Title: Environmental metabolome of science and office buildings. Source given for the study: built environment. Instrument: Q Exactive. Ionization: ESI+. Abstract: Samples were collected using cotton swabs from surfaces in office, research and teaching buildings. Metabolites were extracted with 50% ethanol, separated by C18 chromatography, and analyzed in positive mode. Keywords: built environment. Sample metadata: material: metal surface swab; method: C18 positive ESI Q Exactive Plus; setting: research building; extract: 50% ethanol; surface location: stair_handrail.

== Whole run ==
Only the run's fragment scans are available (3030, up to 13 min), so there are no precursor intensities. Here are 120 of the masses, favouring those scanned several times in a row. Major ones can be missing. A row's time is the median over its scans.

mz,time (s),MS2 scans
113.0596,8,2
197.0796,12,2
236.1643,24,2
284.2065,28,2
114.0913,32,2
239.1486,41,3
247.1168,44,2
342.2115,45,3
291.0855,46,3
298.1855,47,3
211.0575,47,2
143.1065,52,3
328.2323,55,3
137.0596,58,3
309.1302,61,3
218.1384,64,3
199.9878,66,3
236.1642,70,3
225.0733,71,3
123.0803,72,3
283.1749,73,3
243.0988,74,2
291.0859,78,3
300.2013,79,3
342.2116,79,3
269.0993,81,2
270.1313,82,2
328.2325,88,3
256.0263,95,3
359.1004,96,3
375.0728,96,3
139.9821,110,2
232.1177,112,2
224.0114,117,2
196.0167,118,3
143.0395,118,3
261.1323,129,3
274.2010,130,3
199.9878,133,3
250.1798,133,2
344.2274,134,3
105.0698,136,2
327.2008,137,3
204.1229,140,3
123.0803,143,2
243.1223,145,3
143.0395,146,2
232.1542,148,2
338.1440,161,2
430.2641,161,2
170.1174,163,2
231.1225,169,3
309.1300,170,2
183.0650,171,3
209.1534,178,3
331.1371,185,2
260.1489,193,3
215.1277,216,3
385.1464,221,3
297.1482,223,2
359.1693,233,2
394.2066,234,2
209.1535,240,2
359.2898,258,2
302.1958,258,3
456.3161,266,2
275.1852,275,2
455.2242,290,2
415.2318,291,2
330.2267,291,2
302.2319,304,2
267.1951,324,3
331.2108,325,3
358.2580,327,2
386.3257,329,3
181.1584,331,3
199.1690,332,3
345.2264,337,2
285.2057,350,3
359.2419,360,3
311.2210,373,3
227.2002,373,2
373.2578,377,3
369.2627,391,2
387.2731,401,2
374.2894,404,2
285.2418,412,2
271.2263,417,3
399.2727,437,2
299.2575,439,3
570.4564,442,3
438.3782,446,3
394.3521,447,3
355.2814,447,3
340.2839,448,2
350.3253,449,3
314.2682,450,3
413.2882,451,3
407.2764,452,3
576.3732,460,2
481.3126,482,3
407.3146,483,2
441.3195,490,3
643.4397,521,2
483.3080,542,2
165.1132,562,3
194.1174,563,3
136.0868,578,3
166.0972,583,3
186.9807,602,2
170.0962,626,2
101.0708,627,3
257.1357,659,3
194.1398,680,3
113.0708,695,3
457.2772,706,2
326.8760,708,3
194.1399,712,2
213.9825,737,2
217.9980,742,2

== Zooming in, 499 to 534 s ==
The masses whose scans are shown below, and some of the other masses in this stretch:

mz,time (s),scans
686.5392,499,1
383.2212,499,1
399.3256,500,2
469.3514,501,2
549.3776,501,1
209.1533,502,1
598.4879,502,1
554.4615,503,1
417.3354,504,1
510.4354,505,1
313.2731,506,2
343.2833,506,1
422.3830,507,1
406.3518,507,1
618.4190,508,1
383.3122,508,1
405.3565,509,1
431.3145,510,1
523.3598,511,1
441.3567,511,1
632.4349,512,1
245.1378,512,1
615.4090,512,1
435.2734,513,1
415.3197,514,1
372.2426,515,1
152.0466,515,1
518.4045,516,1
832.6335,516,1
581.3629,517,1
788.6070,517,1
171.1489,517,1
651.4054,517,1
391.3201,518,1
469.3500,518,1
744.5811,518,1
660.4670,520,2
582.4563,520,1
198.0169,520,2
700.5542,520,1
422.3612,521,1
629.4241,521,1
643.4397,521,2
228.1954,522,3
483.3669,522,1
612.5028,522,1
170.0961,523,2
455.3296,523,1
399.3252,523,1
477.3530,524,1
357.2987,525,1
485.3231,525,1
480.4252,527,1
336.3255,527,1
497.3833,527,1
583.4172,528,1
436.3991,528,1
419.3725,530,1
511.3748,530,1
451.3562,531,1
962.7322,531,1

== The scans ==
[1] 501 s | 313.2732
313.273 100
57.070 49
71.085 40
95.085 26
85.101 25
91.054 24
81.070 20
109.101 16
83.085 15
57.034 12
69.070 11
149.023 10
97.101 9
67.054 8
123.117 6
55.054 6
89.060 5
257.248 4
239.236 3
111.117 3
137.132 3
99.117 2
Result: Ion formula C19H37O3+; adduct and structure open. (p = 1.00). Likely class: Glycerolipids.
Peak assignments:
55.054 = C4H7+
57.034 = C3H5O+
57.070 = C4H9+
67.054 = C5H7+
69.070 = C5H9+
71.085 = C5H11+
81.070 = C6H9+
83.085 = C6H11+
85.101 = C6H13+
91.054 = C7H7+
95.085 = C7H11+
97.101 = C7H13+
99.117 = C7H15+
109.101 = C8H13+
111.117 = C8H15+
123.117 = C9H15+
137.132 = C10H17+
239.236 = C16H31O+ (loss of C3H6O2)
257.248 = C16H33O2+ (loss of C3H4O)
313.273 = C19H37O3+ precursor

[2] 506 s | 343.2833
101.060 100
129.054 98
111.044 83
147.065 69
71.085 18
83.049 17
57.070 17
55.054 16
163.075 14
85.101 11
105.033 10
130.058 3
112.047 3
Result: C20H39O4+; most likely C20H38O4 as [M+H]+. No structure assigned. (p = 0.99). Likely class: Fatty Acyls.
Candidates for C20H38O4 [M+H]+, with the chance of each:
6-oxo-6-tetradecoxyhexanoic acid, CCCCCCCCCCCCCCOC(=O)CCCCC(=O)O: 45%
6-(12-methyltridecoxy)-6-oxohexanoic acid, CC(C)CCCCCCCCCCCOC(=O)CCCCC(=O)O: 5%
none of these: 50%
Peak assignments:
55.054 = C4H7+
57.070 = C4H9+
71.085 = C5H11+
83.049 = C5H7O+
85.101 = C6H13+
101.060 = C5H9O2+
105.033 = C7H5O+
111.044 = C6H7O2+
129.054 = C6H9O3+
147.065 = C6H11O4+

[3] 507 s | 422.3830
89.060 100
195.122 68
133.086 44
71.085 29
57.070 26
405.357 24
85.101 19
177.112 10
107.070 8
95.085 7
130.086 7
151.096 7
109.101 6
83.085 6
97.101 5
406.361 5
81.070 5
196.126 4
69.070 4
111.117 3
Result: Tentatively 2-[2-[2-(2-pentadecoxyethoxy)ethoxy]ethoxy]ethanol, CCCCCCCCCCCCCCCOCCOCCOCCOCCO or a related isomer (C23H48O5, [M+NH4]+). (p = 0.69). Likely class: Organooxygen compounds.
Peak assignments:
57.070 = C4H9+
71.085 = C5H11+
81.070 = C6H9+
83.085 = C6H11+
85.101 = C6H13+
95.085 = C7H11+
97.101 = C7H13+
107.070 = C4H11O3+
109.101 = C8H13+
151.096 = C6H15O4+
195.122 = C8H19O5+
405.357 = C23H49O5+ (loss of NH3)

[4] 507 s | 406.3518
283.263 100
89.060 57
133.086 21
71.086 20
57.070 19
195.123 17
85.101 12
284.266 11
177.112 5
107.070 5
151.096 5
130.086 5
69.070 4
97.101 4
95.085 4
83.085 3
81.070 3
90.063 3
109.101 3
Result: C22H48NO5+; most likely C22H44O5 as [M+NH4]+. No structure assigned. This scan alone may not settle the call. (p = 0.82).
Candidates for C22H44O5 [M+NH4]+, with the chance of each:
2-[2-(2-hydroxyethoxy)ethoxy]ethyl hexadecanoate, CCCCCCCCCCCCCCCC(=O)OCCOCCOCCO: 39%
none of these: 61%
Peak assignments:
57.070 = C4H9+
71.086 = C5H11+
85.101 = C6H13+
107.070 = C4H11O3+
151.096 = C6H15O4+
195.123 = C8H19O5+

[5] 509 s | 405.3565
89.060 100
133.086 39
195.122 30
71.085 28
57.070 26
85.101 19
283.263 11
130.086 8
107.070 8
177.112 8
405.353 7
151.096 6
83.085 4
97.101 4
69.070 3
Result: Appears at about the same time as scan 3, and together they fit one molecule, C23H48O5, as [M+NH4]+ there and [M+H]+ here. That would make the ion C23H49O5+.
Peak assignments:
57.070 = C4H9+
71.085 = C5H11+
85.101 = C6H13+
107.070 = C4H11O3+
151.096 = C6H15O4+
195.122 = C8H19O5+
405.353 = C23H49O5+ precursor

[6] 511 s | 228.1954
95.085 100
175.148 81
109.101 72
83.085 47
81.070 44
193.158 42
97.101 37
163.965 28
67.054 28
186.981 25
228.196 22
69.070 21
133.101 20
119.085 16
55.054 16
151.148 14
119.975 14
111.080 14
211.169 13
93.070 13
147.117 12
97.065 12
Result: Ion formula C13H26NO2+; adduct and structure open. (p = 1.00). Likely class: Fatty Acyls.
Peak assignments:
55.054 = C4H7+
67.054 = C5H7+
69.070 = C5H9+
81.070 = C6H9+
83.085 = C6H11+
93.070 = C7H9+
95.085 = C7H11+
97.065 = C6H9O+
97.101 = C7H13+
109.101 = C8H13+
111.080 = C7H11O+
119.085 = C9H11+
133.101 = C10H13+
147.117 = C11H15+
151.148 = C11H19+ (loss of C2H7NO2)
175.148 = C13H19+ (loss of 2 H2O + NH3)
193.158 = C13H21O+ (loss of H2O + NH3)
211.169 = C13H23O2+ (loss of NH3)
228.196 = C13H26NO2+ precursor

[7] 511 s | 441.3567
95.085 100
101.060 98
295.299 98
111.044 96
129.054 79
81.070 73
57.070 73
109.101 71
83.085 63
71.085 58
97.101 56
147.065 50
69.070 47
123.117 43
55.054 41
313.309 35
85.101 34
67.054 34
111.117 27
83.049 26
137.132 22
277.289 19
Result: Tentative composition C26H49O5+. (p = 0.63).
Peak assignments:
55.054 = C4H7+
57.070 = C4H9+
67.054 = C5H7+
69.070 = C5H9+
71.085 = C5H11+
81.070 = C6H9+
83.049 = C5H7O+
83.085 = C6H11+
85.101 = C6H13+
95.085 = C7H11+
97.101 = C7H13+
101.060 = C5H9O2+
109.101 = C8H13+
111.044 = C6H7O2+
111.117 = C8H15+
123.117 = C9H15+
129.054 = C6H9O3+
137.132 = C10H17+
147.065 = C6H11O4+
277.289 = C20H37+
295.299 = C20H39O+
313.309 = C20H41O2+

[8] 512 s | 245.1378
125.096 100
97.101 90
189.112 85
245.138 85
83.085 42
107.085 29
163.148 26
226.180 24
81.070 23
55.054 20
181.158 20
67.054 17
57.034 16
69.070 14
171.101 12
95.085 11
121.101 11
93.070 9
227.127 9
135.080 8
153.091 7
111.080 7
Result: Ion formula C12H21O5+; adduct and structure open. (p = 1.00).
Peak assignments:
55.054 = C4H7+
57.034 = C3H5O+
67.054 = C5H7+
69.070 = C5H9+
81.070 = C6H9+
83.085 = C6H11+
93.070 = C7H9+
95.085 = C7H11+
97.101 = C7H13+
107.085 = C8H11+
111.080 = C7H11O+
121.101 = C9H13+
125.096 = C8H13O+
135.080 = C9H11O+
153.091 = C9H13O2+ (loss of C3H8O3)
171.101 = C9H15O3+ (loss of C3H6O2)
189.112 = C9H17O4+ (loss of C3H4O)
227.127 = C12H19O4+ (loss of H2O)
245.138 = C12H21O5+ precursor

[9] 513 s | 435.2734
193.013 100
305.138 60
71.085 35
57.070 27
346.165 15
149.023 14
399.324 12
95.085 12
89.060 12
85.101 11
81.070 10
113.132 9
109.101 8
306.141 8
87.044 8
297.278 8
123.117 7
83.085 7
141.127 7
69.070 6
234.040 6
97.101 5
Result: C25H39O6+; most likely C25H38O6 as [M+H]+. No structure assigned. (p = 0.94). Likely class: Benzene and substituted derivatives.
Peak assignments:
57.070 = C4H9+
69.070 = C5H9+
71.085 = C5H11+
81.070 = C6H9+
83.085 = C6H11+
85.101 = C6H13+
87.044 = C4H7O2+
95.085 = C7H11+
97.101 = C7H13+
109.101 = C8H13+
113.132 = C8H17+
123.117 = C9H15+
141.127 = C9H17O+
149.023 = C8H5O3+
193.013 = C9H5O5+
305.138 = C17H21O5+

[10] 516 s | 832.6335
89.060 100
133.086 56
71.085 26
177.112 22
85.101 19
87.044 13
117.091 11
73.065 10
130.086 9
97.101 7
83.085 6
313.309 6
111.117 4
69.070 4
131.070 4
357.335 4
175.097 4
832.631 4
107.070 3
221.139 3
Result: Tentatively CCCCCCCCCCCCCCCCOCCOCCOCCOCCOCCOCCOCCOCCOCCOCCOCCOCCOCCO or a related isomer (C42H86O14, [M+NH4]+). (p = 0.55). Likely class: Organooxygen compounds.
Peak assignments:
69.070 = C5H9+
71.085 = C5H11+
73.065 = C4H9O+
83.085 = C6H11+
85.101 = C6H13+
87.044 = C4H7O2+
89.060 = C4H9O2+
97.101 = C7H13+
111.117 = C8H15+
117.091 = C6H13O2+
131.070 = C6H11O3+
133.086 = C6H13O3+
177.112 = C8H17O4+
313.309 = C20H41O2+
832.631 = C42H90NO14+ precursor

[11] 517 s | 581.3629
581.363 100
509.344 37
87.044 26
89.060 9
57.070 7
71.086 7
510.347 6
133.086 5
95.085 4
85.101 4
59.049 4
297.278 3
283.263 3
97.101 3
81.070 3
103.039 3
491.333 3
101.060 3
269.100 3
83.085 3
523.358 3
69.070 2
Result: By mass alone: 133.086 C6H13O3+, 103.039 C4H7O3+, 101.060 C5H9O2+, 97.101 C7H13+, 95.085 C7H11+, 89.060 C4H9O2+, 87.044 C4H7O2+, 85.101 C6H13+, 83.085 C6H11+, 81.070 C6H9+, 71.086 C5H11+, 69.070 C5H9+, 59.049 C3H7O+, 57.070 C4H9+. Possible markers: 89.060 (polyethylene glycol unit).

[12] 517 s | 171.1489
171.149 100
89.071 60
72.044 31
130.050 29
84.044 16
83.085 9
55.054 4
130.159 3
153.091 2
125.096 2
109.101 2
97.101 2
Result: C9H19N2O+; most likely C9H18N2O as [M+H]+. No structure assigned. (p = 0.93).
Candidates for C9H18N2O [M+H]+, with the chance of each:
3-Cyclohexyl-1,1-dimethylurea, CN(C)C(=O)NC1CCCCC1: 14%
none of these: 86%
Peak assignments:
55.054 = C4H7+
72.044 = C3H6NO+ (loss of C6H13N)
83.085 = C6H11+ (loss of C3H8N2O)
84.044 = C4H6NO+ (loss of C5H13N)
89.071 = C3H9N2O+ (loss of C6H10)
171.149 = C9H19N2O+ precursor

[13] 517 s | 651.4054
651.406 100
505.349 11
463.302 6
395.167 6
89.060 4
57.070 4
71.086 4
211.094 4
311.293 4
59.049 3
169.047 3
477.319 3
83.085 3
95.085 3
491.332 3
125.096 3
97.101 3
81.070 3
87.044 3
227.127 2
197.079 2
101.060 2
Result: Tentative composition C34H60NaO10+.
Peak assignments:
57.070 = C4H9+
59.049 = C3H7O+
71.086 = C5H11+
81.070 = C6H9+
83.085 = C6H11+
87.044 = C4H7O2+
95.085 = C7H11+
97.101 = C7H13+
101.060 = C5H9O2+
125.096 = C8H13O+
169.047 = C6H10NaO4+
197.079 = C8H14NaO4+
211.094 = C9H16NaO4+
227.127 = C12H19O4+
311.293 = C20H39O2+
395.167 = C18H28NaO8+
463.302 = C25H44NaO6+
491.332 = C27H48NaO6+
505.349 = C28H50NaO6+
651.406 = C34H60NaO10+ precursor

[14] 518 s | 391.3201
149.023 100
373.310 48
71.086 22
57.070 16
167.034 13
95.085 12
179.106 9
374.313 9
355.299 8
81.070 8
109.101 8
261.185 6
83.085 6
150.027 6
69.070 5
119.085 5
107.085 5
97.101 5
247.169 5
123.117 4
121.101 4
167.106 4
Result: Ion formula C25H43O3+; adduct and structure open.

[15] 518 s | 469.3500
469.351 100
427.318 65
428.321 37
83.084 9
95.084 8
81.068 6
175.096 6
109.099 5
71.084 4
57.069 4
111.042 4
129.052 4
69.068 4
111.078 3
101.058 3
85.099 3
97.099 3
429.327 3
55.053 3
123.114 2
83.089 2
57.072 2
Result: Tentative composition C27H49O6+. This scan alone may not settle the call.

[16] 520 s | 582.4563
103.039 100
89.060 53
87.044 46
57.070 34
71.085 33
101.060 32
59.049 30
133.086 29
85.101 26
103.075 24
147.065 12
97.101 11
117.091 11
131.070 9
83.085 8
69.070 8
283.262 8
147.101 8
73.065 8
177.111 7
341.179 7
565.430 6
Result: Tentatively CCCCCCCCCCCCCCCCOCCOCCOCCOCCOCCOCCOCC(=O)O or a related isomer (C30H60O9, [M+NH4]+). (p = 0.61). Likely class: Carboxylic acids and derivatives.
Peak assignments:
57.070 = C4H9+
59.049 = C3H7O+
69.070 = C5H9+
71.085 = C5H11+
73.065 = C4H9O+
83.085 = C6H11+
85.101 = C6H13+
87.044 = C4H7O2+
89.060 = C4H9O2+
97.101 = C7H13+
101.060 = C5H9O2+
103.039 = C4H7O3+
103.075 = C5H11O2+
117.091 = C6H13O2+
131.070 = C6H11O3+
133.086 = C6H13O3+
147.065 = C6H11O4+
147.101 = C7H15O3+
177.111 = C8H17O4+
283.262 = C18H35O2+
341.179 = C14H29O9+
565.430 = C30H61O9+ (loss of NH3)

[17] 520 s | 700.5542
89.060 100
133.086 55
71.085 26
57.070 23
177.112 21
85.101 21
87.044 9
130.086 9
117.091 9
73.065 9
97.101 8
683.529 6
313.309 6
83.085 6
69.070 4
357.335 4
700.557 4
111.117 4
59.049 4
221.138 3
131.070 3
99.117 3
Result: Tentatively CCCCCCCCCCCCCCCCOCCOCCOCCOCCOCCOCCOCCOCCOCCOCCO or a related isomer (C36H74O11, [M+NH4]+). (p = 0.52). Likely class: Organooxygen compounds.
Candidates for C36H74O11 [M+NH4]+, with the chance of each:
CCCCCCCCCCCCCCCCOCCOCCOCCOCCOCCOCCOCCOCCOCCOCCO: 40%
none of these: 60%
Peak assignments:
57.070 = C4H9+
69.070 = C5H9+
71.085 = C5H11+
73.065 = C4H9O+
83.085 = C6H11+
85.101 = C6H13+
87.044 = C4H7O2+
89.060 = C4H9O2+
97.101 = C7H13+
117.091 = C6H13O2+
133.086 = C6H13O3+
177.112 = C8H17O4+
313.309 = C20H41O2+
683.529 = C36H75O11+ (loss of NH3)
700.557 = C36H78NO11+ precursor

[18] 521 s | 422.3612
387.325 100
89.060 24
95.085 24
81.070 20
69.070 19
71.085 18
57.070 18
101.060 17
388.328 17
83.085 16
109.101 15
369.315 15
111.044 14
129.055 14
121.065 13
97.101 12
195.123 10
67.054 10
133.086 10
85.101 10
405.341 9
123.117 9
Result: Tentative composition C26H48NO3+. (p = 0.63).
Peak assignments:
57.070 = C4H9+
67.054 = C5H7+
69.070 = C5H9+
71.085 = C5H11+
81.070 = C6H9+
83.085 = C6H11+
85.101 = C6H13+
95.085 = C7H11+
97.101 = C7H13+
101.060 = C5H9O2+
109.101 = C8H13+
111.044 = C6H7O2+
121.065 = C8H9O+
123.117 = C9H15+
129.055 = C6H9O3+
369.315 = C26H41O+ (loss of 2 H2O + NH3)
387.325 = C26H43O2+ (loss of H2O + NH3)

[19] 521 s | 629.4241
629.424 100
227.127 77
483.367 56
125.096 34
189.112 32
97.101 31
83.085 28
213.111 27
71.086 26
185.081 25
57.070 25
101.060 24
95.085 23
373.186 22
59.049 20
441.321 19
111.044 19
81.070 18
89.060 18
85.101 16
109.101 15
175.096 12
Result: Tentative composition C34H61O10+.
Peak assignments:
57.070 = C4H9+
59.049 = C3H7O+
71.086 = C5H11+
81.070 = C6H9+
83.085 = C6H11+
85.101 = C6H13+
95.085 = C7H11+
97.101 = C7H13+
101.060 = C5H9O2+
109.101 = C8H13+
111.044 = C6H7O2+
125.096 = C8H13O+
175.096 = C8H15O4+
185.081 = C9H13O4+
189.112 = C9H17O4+
213.111 = C11H17O4+
227.127 = C12H19O4+
373.186 = C18H29O8+
441.321 = C25H45O6+
483.367 = C28H51O6+
629.424 = C34H61O10+ precursor

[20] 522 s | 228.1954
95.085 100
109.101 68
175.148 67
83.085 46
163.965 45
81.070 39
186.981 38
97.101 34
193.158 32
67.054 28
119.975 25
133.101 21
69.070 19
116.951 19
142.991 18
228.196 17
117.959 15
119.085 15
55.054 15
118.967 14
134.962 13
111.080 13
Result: Ion formula C13H26NO2+; adduct and structure open. (p = 1.00). Likely class: Fatty Acyls.
Peak assignments:
55.054 = C4H7+
67.054 = C5H7+
69.070 = C5H9+
81.070 = C6H9+
83.085 = C6H11+
95.085 = C7H11+
97.101 = C7H13+
109.101 = C8H13+
111.080 = C7H11O+
119.085 = C9H11+
133.101 = C10H13+
175.148 = C13H19+ (loss of 2 H2O + NH3)
193.158 = C13H21O+ (loss of H2O + NH3)
228.196 = C13H26NO2+ precursor

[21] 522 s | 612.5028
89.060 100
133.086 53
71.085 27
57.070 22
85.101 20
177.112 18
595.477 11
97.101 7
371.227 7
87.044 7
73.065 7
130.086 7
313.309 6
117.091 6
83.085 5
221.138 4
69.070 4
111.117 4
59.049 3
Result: Tentatively CCCCCCCCCCCCCCCCOCCOCCOCCOCCOCCOCCOCCOCCO or a related isomer (C32H66O9, [M+NH4]+). (p = 0.69). Likely class: Organooxygen compounds.
Peak assignments:
57.070 = C4H9+
71.085 = C5H11+
73.065 = C4H9O+
83.085 = C6H11+
85.101 = C6H13+
87.044 = C4H7O2+
97.101 = C7H13+
117.091 = C6H13O2+
313.309 = C20H41O2+
371.227 = C16H35O9+
595.477 = C32H67O9+ (loss of NH3)

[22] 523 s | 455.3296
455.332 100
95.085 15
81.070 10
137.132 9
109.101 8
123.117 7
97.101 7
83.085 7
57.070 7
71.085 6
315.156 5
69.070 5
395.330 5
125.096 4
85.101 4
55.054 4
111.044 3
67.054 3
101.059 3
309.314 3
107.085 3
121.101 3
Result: Tentative formulas, best first: C33H43O+, score 0.68. If C33H43O+: assigned ions: 137.132 C10H17+, 125.096 C8H13O+, 123.117 C9H15+, 121.101 C9H13+, 109.101 C8H13+, 107.085 C8H11+, 97.101 C7H13+, 95.085 C7H11+, 85.101 C6H13+, 83.085 C6H11+, 81.070 C6H9+, 71.085 C5H11+, 69.070 C5H9+, 67.054 C5H7+, 57.070 C4H9+, 55.054 C4H7+.

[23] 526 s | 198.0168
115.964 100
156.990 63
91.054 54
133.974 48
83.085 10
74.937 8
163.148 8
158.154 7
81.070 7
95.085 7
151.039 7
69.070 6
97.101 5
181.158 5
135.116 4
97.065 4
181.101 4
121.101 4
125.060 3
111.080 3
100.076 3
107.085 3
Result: No annotation.

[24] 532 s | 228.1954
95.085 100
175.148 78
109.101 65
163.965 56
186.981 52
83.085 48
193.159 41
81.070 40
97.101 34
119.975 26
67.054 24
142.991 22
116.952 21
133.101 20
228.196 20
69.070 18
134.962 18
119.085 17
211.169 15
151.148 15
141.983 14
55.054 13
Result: Ion formula C13H26NO2+; adduct and structure open. (p = 0.99).
Peak assignments:
55.054 = C4H7+
67.054 = C5H7+
69.070 = C5H9+
81.070 = C6H9+
83.085 = C6H11+
95.085 = C7H11+
97.101 = C7H13+
109.101 = C8H13+
119.085 = C9H11+
133.101 = C10H13+
151.148 = C11H19+ (loss of C2H7NO2)
175.148 = C13H19+ (loss of 2 H2O + NH3)
193.159 = C13H21O+ (loss of H2O + NH3)
211.169 = C13H23O2+ (loss of NH3)
228.196 = C13H26NO2+ precursor

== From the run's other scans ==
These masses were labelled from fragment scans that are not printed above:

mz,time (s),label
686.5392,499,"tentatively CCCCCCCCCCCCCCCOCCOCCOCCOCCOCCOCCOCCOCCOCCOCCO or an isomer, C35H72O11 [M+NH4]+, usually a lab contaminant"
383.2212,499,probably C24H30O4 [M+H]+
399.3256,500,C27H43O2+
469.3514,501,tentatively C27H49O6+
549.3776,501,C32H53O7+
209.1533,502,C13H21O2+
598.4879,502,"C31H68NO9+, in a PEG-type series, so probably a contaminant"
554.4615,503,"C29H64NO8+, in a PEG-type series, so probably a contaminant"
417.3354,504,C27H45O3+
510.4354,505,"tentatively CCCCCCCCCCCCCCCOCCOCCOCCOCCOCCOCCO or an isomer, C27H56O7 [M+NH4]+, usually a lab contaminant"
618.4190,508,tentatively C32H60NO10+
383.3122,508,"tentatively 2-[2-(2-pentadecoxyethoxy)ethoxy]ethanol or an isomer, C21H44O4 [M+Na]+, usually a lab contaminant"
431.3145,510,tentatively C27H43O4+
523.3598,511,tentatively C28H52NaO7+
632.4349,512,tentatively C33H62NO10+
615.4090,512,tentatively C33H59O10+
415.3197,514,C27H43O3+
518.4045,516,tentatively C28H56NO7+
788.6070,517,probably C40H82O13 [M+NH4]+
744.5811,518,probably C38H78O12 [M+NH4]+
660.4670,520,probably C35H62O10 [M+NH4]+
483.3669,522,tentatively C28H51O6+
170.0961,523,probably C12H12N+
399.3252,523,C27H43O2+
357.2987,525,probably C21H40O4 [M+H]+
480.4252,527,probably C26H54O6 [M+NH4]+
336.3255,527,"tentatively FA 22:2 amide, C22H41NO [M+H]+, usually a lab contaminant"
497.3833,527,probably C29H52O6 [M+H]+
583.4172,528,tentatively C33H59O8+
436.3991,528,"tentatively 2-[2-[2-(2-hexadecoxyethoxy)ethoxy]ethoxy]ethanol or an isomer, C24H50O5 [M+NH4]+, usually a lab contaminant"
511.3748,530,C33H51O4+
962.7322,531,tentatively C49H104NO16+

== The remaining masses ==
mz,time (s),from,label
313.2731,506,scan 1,C19H37O3+
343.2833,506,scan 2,probably C20H38O4 [M+H]+
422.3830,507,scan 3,"tentatively 2-[2-[2-(2-pentadecoxyethoxy)ethoxy]ethoxy]ethanol or an isomer, C23H48O5 [M+NH4]+, usually a lab contaminant"
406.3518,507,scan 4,probably C22H44O5 [M+NH4]+
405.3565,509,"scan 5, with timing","probably [M+H]+ of the molecule that gives 422.3830 (C23H48O5), usually a lab contaminant"
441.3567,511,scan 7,tentatively C26H49O5+
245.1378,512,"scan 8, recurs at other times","C12H21O5+ (perhaps background, or a peak's tail)"
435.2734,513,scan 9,probably C25H38O6 [M+H]+
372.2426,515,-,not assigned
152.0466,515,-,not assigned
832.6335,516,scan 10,"tentatively CCCCCCCCCCCCCCCCOCCOCCOCCOCCOCCOCCOCCOCCOCCOCCOCCOCCOCCO or an isomer, C42H86O14 [M+NH4]+, usually a lab contaminant"
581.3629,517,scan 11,not assigned
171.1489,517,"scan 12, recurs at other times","probably C9H18N2O [M+H]+ (perhaps background, or a peak's tail)"
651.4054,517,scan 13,tentatively C34H60NaO10+
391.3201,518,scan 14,probably C25H43O3+
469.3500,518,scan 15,tentatively C27H49O6+
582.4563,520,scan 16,"tentatively CCCCCCCCCCCCCCCCOCCOCCOCCOCCOCCOCCOCC(=O)O or an isomer, C30H60O9 [M+NH4]+, usually a lab contaminant"
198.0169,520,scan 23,not assigned
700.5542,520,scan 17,"tentatively CCCCCCCCCCCCCCCCOCCOCCOCCOCCOCCOCCOCCOCCOCCOCCO or an isomer, C36H74O11 [M+NH4]+, usually a lab contaminant"
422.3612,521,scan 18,tentatively C26H48NO3+
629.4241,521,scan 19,tentatively C34H61O10+
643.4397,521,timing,probably [M+H]+ of the molecule that gives 660.4670 (C35H62O10)
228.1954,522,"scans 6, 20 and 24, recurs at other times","C13H26NO2+ (perhaps background, or a peak's tail)"
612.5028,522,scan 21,"tentatively CCCCCCCCCCCCCCCCOCCOCCOCCOCCOCCOCCOCCOCCO or an isomer, C32H66O9 [M+NH4]+, usually a lab contaminant"
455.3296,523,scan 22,not assigned
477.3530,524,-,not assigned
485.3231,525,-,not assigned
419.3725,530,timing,"probably [M+H]+ of the molecule that gives 436.3991 (C24H50O5), usually a lab contaminant"
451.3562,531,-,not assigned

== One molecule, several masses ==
- At 507 s, 2 masses probably come from one molecule, tentatively 2-[2-[2-(2-pentadecoxyethoxy)ethoxy]ethoxy]ethanol or an isomer (C23H48O5), usually a lab contaminant: 422.3830 [M+NH4]+ and 405.3565 [M+H]+.
- At 520 s, 2 masses probably come from one molecule, C35H62O10: 660.4670 [M+NH4]+ and 643.4397 [M+H]+.
- At 528 s, 2 masses probably come from one molecule, tentatively 2-[2-[2-(2-hexadecoxyethoxy)ethoxy]ethoxy]ethanol or an isomer (C24H50O5), usually a lab contaminant: 436.3991 [M+NH4]+ and 419.3725 [M+H]+.